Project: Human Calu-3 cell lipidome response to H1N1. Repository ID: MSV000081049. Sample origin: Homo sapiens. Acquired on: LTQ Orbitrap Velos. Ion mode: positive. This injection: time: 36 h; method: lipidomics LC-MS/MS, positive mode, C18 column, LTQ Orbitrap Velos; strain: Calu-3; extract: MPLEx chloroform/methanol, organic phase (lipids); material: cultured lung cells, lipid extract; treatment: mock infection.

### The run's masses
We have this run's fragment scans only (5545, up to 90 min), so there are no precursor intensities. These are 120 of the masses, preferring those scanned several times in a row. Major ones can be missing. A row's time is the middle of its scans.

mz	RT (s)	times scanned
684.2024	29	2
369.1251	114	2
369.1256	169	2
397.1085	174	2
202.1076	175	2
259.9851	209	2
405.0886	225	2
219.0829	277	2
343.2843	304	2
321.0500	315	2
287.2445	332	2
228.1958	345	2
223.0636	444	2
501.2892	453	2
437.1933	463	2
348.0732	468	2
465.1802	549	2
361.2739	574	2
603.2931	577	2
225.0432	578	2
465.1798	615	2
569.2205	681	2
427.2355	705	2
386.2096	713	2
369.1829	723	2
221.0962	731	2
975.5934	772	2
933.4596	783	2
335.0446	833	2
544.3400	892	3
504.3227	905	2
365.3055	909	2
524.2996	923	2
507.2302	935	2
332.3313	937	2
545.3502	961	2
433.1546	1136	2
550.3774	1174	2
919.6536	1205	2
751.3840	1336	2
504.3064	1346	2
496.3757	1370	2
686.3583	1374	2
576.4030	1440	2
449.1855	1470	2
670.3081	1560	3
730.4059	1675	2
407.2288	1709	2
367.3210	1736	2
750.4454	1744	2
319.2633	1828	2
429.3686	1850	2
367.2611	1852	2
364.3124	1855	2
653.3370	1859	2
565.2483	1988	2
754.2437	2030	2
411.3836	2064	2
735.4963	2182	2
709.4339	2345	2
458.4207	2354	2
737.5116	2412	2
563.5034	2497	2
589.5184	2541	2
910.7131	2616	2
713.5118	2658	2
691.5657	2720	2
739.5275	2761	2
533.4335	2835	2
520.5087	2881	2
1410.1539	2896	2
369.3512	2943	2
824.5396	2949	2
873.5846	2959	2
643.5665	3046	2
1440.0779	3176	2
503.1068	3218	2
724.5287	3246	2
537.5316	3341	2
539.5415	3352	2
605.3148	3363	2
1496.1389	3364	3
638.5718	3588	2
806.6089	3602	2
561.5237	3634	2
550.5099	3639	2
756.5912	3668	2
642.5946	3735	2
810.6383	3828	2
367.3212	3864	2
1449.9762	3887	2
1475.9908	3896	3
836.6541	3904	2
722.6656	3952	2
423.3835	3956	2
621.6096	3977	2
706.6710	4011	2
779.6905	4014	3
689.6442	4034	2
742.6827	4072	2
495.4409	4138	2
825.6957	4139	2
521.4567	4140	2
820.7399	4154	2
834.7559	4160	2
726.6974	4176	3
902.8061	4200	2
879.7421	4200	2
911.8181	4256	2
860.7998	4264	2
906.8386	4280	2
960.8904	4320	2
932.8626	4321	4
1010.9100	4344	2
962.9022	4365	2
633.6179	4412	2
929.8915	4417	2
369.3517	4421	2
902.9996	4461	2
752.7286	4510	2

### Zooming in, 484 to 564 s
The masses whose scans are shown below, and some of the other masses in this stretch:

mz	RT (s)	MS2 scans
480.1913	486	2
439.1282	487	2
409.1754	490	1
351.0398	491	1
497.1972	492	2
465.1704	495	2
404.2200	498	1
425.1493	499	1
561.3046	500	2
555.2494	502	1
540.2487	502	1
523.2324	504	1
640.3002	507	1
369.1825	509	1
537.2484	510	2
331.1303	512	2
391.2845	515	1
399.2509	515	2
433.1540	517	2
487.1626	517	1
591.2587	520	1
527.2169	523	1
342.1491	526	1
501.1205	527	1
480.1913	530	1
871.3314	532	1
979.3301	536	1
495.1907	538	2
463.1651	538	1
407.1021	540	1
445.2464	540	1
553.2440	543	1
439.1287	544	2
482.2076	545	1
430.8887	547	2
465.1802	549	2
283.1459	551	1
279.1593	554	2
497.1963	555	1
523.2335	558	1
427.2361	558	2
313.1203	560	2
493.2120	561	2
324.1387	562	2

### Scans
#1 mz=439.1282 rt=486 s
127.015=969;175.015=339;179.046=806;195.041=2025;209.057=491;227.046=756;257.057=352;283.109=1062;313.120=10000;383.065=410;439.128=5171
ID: Tentative formulas, best first: C22H25NaO6P+ 0.31. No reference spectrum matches.

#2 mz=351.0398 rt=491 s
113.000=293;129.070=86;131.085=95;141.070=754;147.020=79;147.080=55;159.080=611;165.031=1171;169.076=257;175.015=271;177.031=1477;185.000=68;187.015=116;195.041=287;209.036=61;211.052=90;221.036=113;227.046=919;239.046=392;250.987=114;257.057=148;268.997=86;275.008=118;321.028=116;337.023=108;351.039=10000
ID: Probably not a sample metabolite as such: calcium adduct ion, CaC14H15O8+.

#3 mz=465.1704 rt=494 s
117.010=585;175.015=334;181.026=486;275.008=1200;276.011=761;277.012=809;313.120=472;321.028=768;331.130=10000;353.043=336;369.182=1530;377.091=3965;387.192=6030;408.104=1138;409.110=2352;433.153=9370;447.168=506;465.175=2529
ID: Probably not a sample metabolite as such: calcium adduct ion, CaC15H34N2O10Na+.

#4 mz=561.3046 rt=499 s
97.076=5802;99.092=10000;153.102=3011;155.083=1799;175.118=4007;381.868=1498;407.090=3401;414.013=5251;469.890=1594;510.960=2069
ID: Low-mass fragments fit 153.102 C8H13N2O+, 99.092 C5H11N2+, 97.076 C5H9N2+. Formula: undetermined. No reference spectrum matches.

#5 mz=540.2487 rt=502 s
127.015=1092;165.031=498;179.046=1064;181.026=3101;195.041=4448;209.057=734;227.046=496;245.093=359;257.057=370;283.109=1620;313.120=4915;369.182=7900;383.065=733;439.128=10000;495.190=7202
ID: Neutral losses: C2H7N to 495.190. Tentative formulas, best first: C23H44NO9P2+ 0.23. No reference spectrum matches.

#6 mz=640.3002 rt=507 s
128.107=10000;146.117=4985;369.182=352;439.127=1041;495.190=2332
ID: Low-mass fragments fit 146.117 C7H16NO2+, 128.107 C7H14NO+. Formula: undetermined. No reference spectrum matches.

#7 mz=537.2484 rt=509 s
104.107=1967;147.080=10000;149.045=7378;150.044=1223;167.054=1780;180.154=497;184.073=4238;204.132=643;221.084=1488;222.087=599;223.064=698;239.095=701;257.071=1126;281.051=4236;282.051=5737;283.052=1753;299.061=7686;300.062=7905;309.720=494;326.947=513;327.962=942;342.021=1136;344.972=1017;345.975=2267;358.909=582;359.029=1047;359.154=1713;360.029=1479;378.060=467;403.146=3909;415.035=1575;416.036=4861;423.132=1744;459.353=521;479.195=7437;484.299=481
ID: Low-mass fragments fit 149.045 C5H9O5+, 104.107 C5H14NO+. Commonly read as 104.107 (choline), though other structures fit. Formula: undetermined. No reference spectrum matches.

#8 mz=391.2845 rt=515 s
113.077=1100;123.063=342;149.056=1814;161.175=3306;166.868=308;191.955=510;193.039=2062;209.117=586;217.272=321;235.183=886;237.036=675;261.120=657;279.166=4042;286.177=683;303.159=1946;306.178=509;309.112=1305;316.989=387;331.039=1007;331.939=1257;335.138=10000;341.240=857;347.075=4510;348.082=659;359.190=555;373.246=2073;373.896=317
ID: Ion formula probably C24H39O4+. Much of the strong signal is not assigned to this ion.

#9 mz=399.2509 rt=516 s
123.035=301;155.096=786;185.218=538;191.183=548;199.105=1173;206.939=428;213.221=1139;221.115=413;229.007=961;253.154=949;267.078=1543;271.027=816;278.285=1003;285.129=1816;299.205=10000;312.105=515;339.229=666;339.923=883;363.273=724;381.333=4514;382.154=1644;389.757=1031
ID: The ion is C18H40O7P+. This scan alone may not settle the call.

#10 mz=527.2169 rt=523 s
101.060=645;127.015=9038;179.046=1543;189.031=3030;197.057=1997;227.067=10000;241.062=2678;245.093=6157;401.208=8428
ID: Ion C22H41O10P2+, likely [M+H]+ of C22H40O10P2; structure open.
Annotated peaks: m/z 401.208 C20H34O6P+; m/z 245.093 C11H18O4P+; m/z 241.062 C11H14O4P+; m/z 227.067 C7H16O6P+; m/z 197.057 C6H14O5P+; m/z 189.031 C7H10O4P+; m/z 179.046 C6H12O4P+; m/z 127.015 C2H8O4P+; m/z 101.060 C5H9O2+
Ranked candidates for C22H40O10P2 [M+H]+: COP(=O)(OC)OCC(CO)(CO)COP(=O)(OC)Oc1ccc(C(C)(C)C)cc1C(C)(C)C (in silico) (0.14); none of these (0.86)

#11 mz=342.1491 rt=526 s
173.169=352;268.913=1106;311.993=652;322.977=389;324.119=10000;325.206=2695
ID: The ion is C23H20NO2+. This scan alone may not settle the call.

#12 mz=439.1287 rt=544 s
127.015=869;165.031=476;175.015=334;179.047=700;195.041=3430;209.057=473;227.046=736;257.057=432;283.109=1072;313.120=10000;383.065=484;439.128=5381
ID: Tentative formulas, best first: C17H29O9P2+ 0.58. If right, neutral C17H28O9P2, [M+H]+. Assuming C17H29O9P2+: fragment formulas: 383.065 C13H21O9P2+, 313.120 C15H22O5P+, 283.109 C14H20O4P+, 257.057 C11H14O5P+, 227.046 C10H12O4P+, 209.057 C7H14O5P+, 195.041 C6H12O5P+, 179.047 C6H12O4P+, 165.031 C5H10O4P+, 127.015 C2H8O4P+. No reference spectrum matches.

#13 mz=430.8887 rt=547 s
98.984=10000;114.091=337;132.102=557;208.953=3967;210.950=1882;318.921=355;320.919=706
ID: Likely inorganic or metal-containing ion.

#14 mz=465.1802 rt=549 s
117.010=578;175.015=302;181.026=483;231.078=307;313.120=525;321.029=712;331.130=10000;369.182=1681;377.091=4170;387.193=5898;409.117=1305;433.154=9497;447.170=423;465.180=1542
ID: Neutral losses: CH4O to 433.154, C4H8 to 409.117. Tentative formulas, best first: C20H35O8P2+ 0.68. If right, neutral C20H34O8P2, [M+H]+. Assuming C20H35O8P2+: peaks explained: 447.170 C20H33O7P2+, 433.154 C19H31O7P2+, 409.117 C16H27O8P2+, 377.091 C15H23O7P2+, 369.182 C19H30O5P+, 321.029 C11H15O7P2+, 313.120 C15H22O5P+, 181.026 C5H10O5P+. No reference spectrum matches.

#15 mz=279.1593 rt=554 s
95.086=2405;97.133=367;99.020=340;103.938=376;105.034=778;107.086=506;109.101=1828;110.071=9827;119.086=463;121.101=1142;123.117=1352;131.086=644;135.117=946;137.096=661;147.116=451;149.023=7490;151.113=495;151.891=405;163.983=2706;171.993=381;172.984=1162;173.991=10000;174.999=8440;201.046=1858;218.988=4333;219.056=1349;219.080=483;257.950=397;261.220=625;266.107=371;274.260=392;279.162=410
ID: Ion formula probably C16H23O4+.

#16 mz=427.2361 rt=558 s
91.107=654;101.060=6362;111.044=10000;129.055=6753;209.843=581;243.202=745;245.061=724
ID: Low-mass fragments fit 129.055 C6H9O3+, 111.044 C6H7O2+, 101.060 C5H9O2+. Formula: undetermined. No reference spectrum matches.

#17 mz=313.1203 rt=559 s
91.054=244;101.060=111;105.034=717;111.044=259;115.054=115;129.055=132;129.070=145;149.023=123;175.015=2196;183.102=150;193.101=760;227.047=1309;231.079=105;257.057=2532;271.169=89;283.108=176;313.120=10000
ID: Neutral losses: C4H8 to 257.057. Low-mass fragments fit 129.070 C10H9+, 129.055 C6H9O3+, 111.044 C6H7O2+, 91.054 C7H7+. Tentative formulas, best first: C15H22O5P+ 0.45. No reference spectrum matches.

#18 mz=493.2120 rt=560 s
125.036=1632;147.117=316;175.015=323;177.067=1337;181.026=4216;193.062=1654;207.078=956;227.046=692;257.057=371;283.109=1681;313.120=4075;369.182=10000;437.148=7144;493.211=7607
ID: Neutral losses: C4H8 to 437.148. Tentative formulas, best first: C22H39O8P2+ 0.32. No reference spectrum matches.

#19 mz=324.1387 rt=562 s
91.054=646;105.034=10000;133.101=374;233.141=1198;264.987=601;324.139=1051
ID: Tentative formulas, best first: C23H18NO+ 0.60. Assuming C23H18NO+: assigned product ions: 105.034 C7H5O+, 91.054 C7H7+. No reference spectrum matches.

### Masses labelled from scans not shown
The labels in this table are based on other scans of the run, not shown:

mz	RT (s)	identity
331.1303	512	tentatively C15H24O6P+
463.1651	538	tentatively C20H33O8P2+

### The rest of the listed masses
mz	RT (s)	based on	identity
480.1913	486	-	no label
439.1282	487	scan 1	no label
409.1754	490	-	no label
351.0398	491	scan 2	probably a calcium adduct ion
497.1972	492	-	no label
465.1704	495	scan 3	probably a calcium adduct ion
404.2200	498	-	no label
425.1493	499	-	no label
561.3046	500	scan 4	no label
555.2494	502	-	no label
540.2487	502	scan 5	no label
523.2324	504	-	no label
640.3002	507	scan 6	no label
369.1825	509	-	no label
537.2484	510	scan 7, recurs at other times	no label (perhaps background, or a peak's tail)
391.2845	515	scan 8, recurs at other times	tentatively C24H39O4+ (the spectrum may be mixed) (perhaps background, or a peak's tail)
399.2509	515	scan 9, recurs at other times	probably C18H40O7P+ (perhaps background, or a peak's tail)
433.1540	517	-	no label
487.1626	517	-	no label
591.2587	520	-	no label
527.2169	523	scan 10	probably C22H40O10P2 [M+H]+
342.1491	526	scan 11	probably C23H20NO2+
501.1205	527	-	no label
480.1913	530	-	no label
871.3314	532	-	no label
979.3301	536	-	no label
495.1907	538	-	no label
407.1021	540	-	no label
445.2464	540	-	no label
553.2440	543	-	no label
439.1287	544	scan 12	no label
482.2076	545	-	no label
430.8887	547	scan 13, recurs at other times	probably an inorganic or metal-containing ion (perhaps background, or a peak's tail)
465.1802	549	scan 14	no label
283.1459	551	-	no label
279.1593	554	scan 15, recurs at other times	tentatively C16H23O4+ (perhaps background, or a peak's tail)
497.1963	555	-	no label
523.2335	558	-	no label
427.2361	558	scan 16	no label
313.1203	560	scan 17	no label
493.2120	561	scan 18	no label
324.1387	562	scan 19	no label